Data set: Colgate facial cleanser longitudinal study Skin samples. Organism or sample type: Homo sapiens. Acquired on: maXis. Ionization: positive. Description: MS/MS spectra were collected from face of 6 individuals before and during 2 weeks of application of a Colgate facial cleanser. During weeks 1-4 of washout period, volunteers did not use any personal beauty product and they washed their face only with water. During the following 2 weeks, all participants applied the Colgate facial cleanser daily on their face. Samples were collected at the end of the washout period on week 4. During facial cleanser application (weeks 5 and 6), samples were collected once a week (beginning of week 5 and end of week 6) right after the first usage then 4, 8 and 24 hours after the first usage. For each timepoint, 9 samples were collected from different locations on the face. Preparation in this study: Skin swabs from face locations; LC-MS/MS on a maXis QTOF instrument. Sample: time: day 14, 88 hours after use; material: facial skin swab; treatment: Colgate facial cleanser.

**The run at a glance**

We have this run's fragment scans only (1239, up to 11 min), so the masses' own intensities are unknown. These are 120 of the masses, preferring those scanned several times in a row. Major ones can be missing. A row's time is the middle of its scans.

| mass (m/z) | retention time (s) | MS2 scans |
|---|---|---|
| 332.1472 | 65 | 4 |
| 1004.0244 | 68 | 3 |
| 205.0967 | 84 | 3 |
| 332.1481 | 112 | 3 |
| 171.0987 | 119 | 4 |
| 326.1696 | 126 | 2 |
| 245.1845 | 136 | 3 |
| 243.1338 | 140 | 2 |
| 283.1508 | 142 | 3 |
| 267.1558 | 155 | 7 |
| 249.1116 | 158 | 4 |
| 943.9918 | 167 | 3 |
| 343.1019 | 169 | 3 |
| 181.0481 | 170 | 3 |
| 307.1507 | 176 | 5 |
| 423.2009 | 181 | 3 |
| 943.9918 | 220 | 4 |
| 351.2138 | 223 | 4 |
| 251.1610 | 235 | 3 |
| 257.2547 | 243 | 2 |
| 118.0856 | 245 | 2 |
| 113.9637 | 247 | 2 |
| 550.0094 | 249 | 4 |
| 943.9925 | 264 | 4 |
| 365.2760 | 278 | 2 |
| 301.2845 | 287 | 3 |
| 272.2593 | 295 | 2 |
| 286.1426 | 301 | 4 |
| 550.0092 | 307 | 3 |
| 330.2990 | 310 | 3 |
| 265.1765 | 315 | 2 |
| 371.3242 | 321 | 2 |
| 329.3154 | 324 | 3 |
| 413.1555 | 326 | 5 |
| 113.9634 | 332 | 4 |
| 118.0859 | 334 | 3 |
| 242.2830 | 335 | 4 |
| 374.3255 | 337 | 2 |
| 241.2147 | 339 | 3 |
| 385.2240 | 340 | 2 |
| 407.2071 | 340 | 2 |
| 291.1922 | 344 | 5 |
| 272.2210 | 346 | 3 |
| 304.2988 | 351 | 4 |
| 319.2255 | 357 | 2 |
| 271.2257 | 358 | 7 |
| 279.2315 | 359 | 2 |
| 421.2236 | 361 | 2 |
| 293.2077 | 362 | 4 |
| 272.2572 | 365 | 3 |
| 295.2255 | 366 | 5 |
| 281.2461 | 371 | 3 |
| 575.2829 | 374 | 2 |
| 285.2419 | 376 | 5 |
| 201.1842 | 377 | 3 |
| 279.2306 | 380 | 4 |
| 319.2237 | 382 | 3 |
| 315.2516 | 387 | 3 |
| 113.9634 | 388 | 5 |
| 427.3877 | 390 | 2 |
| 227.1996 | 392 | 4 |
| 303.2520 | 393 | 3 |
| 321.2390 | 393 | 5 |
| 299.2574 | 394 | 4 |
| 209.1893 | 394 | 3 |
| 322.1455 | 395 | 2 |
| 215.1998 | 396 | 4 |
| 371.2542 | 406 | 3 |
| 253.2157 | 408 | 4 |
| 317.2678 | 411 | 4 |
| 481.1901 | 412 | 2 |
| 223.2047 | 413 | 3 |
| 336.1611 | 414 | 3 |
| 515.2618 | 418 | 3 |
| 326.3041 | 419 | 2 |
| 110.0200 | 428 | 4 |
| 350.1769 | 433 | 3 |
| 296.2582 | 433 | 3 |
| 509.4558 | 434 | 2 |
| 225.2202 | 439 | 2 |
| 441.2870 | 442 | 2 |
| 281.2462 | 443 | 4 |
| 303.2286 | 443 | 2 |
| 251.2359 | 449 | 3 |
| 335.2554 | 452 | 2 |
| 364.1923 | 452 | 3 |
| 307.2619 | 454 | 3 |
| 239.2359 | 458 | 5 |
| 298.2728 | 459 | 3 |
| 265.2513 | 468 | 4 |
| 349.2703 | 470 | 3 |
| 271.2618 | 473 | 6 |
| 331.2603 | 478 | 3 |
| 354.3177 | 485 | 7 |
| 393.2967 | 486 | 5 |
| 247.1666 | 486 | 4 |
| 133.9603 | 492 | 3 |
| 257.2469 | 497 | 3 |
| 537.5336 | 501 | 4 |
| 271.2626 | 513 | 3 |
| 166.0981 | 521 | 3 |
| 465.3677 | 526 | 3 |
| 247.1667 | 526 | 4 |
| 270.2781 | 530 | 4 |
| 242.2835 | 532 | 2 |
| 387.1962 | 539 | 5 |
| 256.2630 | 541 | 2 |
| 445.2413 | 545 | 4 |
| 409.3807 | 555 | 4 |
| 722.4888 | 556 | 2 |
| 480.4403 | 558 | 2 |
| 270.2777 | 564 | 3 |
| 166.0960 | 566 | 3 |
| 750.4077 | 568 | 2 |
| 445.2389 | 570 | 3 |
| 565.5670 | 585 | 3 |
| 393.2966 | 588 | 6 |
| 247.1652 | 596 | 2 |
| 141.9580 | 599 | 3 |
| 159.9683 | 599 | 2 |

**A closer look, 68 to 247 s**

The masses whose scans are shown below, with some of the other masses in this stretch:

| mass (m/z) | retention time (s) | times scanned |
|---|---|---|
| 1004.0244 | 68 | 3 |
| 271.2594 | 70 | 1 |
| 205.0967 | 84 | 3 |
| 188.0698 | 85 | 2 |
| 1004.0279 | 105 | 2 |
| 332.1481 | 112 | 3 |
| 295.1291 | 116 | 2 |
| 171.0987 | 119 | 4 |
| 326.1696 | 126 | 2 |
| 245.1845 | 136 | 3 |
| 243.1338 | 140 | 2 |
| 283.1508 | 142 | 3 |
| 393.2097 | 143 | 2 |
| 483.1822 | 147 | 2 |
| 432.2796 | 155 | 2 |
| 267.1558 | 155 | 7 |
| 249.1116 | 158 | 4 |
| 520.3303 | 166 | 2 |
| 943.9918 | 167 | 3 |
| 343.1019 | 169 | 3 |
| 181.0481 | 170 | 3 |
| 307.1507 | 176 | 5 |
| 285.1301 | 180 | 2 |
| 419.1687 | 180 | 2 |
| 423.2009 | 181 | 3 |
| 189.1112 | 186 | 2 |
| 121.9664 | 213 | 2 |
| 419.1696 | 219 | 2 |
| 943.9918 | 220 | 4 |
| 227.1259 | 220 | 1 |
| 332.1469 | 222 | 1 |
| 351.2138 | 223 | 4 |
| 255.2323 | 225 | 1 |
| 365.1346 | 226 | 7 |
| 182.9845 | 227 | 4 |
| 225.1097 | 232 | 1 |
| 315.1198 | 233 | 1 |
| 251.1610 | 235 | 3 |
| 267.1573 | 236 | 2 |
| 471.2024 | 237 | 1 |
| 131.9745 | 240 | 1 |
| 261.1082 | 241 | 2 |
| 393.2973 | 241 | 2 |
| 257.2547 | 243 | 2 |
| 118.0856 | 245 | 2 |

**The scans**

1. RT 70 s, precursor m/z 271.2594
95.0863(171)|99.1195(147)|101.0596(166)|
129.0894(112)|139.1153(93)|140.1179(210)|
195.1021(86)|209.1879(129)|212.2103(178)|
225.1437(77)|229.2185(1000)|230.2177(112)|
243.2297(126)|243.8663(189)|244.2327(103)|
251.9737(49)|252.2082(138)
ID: Mass differences fit C2H4 to 243.2297. Formula: undetermined. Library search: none.

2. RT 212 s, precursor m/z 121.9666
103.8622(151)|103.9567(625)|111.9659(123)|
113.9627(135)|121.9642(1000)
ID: Reads as inorganic or metal-containing ion. Estimated probability 0.80.

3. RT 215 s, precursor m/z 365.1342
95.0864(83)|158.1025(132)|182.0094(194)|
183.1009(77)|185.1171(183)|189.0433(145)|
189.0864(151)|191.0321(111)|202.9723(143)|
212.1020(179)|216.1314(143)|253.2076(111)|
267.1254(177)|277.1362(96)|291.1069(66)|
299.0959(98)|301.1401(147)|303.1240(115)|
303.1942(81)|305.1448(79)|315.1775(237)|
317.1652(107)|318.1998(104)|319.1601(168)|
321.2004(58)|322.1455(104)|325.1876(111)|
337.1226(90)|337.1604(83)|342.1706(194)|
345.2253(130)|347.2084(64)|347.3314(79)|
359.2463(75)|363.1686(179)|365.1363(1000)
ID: Tentative composition C20H22NaO5+. Another ion of the same compound would help confirm this. Some main peaks are unassigned, so the spectrum may be mixed.

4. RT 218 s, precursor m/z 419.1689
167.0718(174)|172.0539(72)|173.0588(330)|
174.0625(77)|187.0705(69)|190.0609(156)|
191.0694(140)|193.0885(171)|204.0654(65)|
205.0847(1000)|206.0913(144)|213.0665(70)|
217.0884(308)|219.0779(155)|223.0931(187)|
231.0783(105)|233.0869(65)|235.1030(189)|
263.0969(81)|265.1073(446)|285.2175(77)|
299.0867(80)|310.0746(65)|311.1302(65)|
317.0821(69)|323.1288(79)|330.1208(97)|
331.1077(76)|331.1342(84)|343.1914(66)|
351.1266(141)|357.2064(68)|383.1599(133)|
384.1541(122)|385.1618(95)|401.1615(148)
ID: Tentatively syringaresinol, COc1cc(C2OCC3C(c4cc(OC)c(O)c(OC)c4)OCC23)cc(OC)c1O (C22H26O8, [M+H]+). Estimated probability 0.61.
Structure candidates for C22H26O8 [M+H]+, most likely first: 0.61 syringaresinol, COc1cc(C2OCC3C(c4cc(OC)c(O)c(OC)c4)OCC23)cc(OC)c1O | 0.04 COc1cc(CC2COC(c3ccc(O)c(OC)c3)C2(O)COC(C)=O)ccc1O | 0.35 not listed
Assigned peaks: 173.0588: C11H9O2+ | 191.0694: C11H11O3+ | 205.0847: C12H13O3+ | 265.1073: C14H17O5+ | 317.0821: C20H13O4+ | 323.1288: C20H19O4+ | 401.1615: C22H25O7+ (H2O lost)

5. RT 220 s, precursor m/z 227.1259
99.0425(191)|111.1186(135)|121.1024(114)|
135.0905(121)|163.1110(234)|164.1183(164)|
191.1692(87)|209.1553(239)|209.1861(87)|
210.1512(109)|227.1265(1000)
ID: The ion is C12H19O4+. This scan alone may not settle the call.

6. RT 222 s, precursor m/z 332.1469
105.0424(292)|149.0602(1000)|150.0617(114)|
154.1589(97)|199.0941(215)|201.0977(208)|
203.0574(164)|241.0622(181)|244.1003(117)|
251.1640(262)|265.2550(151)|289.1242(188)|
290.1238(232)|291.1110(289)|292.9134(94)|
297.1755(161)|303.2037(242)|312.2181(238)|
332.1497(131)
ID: Tentative composition C18H22NO5+. This scan alone may not settle the call.

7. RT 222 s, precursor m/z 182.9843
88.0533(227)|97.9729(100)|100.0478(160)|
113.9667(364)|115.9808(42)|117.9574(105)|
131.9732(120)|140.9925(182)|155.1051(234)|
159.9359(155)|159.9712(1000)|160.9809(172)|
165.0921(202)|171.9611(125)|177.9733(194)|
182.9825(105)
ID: Reads as inorganic or metal-containing ion. This scan alone may not settle the call. Estimated probability 0.78.

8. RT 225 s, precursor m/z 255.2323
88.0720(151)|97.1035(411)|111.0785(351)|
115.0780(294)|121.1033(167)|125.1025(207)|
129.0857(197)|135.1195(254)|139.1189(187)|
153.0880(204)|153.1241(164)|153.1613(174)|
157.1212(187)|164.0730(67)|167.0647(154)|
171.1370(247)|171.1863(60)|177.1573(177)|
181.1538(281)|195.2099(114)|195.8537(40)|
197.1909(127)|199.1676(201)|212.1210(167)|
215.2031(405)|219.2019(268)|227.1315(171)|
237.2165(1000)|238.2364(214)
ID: Mass differences fit C2H4O2 to 195.2099. Formula: undetermined. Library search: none.

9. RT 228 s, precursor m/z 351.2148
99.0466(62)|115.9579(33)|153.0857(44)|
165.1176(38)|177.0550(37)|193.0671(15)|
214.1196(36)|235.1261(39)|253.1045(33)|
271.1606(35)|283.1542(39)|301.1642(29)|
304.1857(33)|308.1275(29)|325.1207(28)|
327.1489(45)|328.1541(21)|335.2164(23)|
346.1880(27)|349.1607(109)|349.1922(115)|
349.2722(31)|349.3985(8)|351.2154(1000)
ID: The ion is C20H31O5+. This scan alone may not settle the call.

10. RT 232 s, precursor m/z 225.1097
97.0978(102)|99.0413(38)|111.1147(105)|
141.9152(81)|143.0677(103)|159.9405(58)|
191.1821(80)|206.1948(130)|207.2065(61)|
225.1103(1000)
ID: Tentative composition C10H18NaO4+. This scan alone may not settle the call.

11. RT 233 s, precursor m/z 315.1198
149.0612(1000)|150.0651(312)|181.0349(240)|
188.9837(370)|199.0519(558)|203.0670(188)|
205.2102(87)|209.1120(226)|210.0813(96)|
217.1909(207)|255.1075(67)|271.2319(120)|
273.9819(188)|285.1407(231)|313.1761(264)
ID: Tentative composition C18H19O5+. This scan alone may not settle the call. Some main peaks are unassigned, so the spectrum may be mixed.

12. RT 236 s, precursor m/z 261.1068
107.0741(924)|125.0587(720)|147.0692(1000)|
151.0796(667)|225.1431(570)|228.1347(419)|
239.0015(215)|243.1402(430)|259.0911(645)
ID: Tentative composition C13H18NaO4+. This scan alone may not settle the call.

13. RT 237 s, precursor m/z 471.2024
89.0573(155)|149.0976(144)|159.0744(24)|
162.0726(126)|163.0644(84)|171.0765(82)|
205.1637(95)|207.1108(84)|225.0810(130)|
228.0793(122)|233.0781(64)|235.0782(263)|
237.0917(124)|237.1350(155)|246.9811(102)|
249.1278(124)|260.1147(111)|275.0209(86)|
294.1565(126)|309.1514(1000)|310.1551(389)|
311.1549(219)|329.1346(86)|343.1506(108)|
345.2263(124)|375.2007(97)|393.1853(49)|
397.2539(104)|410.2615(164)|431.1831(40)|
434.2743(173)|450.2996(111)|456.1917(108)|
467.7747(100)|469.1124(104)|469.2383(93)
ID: Tentative composition C26H31O8+. This scan alone may not settle the call.

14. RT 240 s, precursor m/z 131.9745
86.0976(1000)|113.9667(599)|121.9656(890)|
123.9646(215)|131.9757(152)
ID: Reads as inorganic or metal-containing ion. This scan alone may not settle the call. Estimated probability 0.69.

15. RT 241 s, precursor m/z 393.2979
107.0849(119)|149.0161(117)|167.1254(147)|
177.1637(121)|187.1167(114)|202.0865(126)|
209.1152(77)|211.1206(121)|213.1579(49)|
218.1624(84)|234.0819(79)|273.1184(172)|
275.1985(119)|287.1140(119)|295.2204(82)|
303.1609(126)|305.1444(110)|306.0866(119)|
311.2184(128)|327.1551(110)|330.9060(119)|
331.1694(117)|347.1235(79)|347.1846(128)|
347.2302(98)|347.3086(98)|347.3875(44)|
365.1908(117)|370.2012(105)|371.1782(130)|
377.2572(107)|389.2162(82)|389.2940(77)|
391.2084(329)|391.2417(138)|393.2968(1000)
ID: Tentative composition C22H42NaO4+. Another ion of the same compound would help confirm this. Some main peaks are unassigned, so the spectrum may be mixed.

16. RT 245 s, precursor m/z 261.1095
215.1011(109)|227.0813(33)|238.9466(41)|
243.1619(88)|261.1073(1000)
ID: Tentative composition C13H18NaO4+. This scan alone may not settle the call.

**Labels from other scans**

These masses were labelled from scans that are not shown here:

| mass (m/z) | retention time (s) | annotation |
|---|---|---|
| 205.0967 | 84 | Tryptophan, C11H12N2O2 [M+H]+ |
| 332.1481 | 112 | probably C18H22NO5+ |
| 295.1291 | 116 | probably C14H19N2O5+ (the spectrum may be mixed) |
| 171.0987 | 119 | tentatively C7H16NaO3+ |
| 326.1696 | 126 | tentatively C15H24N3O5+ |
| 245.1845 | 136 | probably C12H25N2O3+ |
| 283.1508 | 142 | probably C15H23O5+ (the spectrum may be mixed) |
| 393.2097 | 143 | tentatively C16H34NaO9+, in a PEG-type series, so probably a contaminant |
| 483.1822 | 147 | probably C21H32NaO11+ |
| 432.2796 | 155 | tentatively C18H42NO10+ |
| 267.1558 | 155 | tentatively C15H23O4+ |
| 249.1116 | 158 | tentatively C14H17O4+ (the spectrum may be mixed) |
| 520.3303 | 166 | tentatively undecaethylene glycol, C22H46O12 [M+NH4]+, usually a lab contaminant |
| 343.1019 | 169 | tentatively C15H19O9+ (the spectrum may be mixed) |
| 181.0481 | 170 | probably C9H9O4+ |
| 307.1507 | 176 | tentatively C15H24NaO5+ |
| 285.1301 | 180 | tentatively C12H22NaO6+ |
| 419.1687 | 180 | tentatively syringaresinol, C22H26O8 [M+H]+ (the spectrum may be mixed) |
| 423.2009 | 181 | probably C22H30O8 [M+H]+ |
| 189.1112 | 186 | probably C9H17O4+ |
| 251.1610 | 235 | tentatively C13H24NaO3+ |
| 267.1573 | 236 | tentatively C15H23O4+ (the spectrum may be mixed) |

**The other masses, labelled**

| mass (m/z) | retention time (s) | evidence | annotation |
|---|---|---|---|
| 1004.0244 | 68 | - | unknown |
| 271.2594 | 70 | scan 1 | unknown |
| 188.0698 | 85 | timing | probably [M+H-NH3]+ of the molecule that gives 205.0967 (Tryptophan) |
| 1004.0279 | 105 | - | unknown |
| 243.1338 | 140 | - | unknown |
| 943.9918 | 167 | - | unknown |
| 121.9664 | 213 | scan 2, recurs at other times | probably an inorganic or metal-containing ion (perhaps background, or a peak's tail) |
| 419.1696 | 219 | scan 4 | tentatively syringaresinol, C22H26O8 [M+H]+ |
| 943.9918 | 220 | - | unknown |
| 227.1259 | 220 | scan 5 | probably C12H19O4+ |
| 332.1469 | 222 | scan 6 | tentatively C18H22NO5+ |
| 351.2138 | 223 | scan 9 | probably C20H31O5+ |
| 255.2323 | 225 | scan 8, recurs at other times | unknown (perhaps background, or a peak's tail) |
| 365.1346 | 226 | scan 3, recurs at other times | tentatively C20H22NaO5+ (the spectrum may be mixed) (perhaps background, or a peak's tail) |
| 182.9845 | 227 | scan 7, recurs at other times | probably an inorganic or metal-containing ion (perhaps background, or a peak's tail) |
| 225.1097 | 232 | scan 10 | tentatively C10H18NaO4+ |
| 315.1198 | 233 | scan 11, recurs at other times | tentatively C18H19O5+ (the spectrum may be mixed) (perhaps background, or a peak's tail) |
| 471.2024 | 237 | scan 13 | tentatively C26H31O8+ |
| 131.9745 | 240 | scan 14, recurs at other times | probably an inorganic or metal-containing ion (perhaps background, or a peak's tail) |
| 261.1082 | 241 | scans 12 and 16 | tentatively C13H18NaO4+ |
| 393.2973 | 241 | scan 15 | tentatively C22H42NaO4+ (the spectrum may be mixed) |
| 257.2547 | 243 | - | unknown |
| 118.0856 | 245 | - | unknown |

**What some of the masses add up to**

- At 84 s, 2 masses probably come from one molecule, Tryptophan (C11H12N2O2): 205.0967 [M+H]+ and 188.0698 [M+H-NH3]+.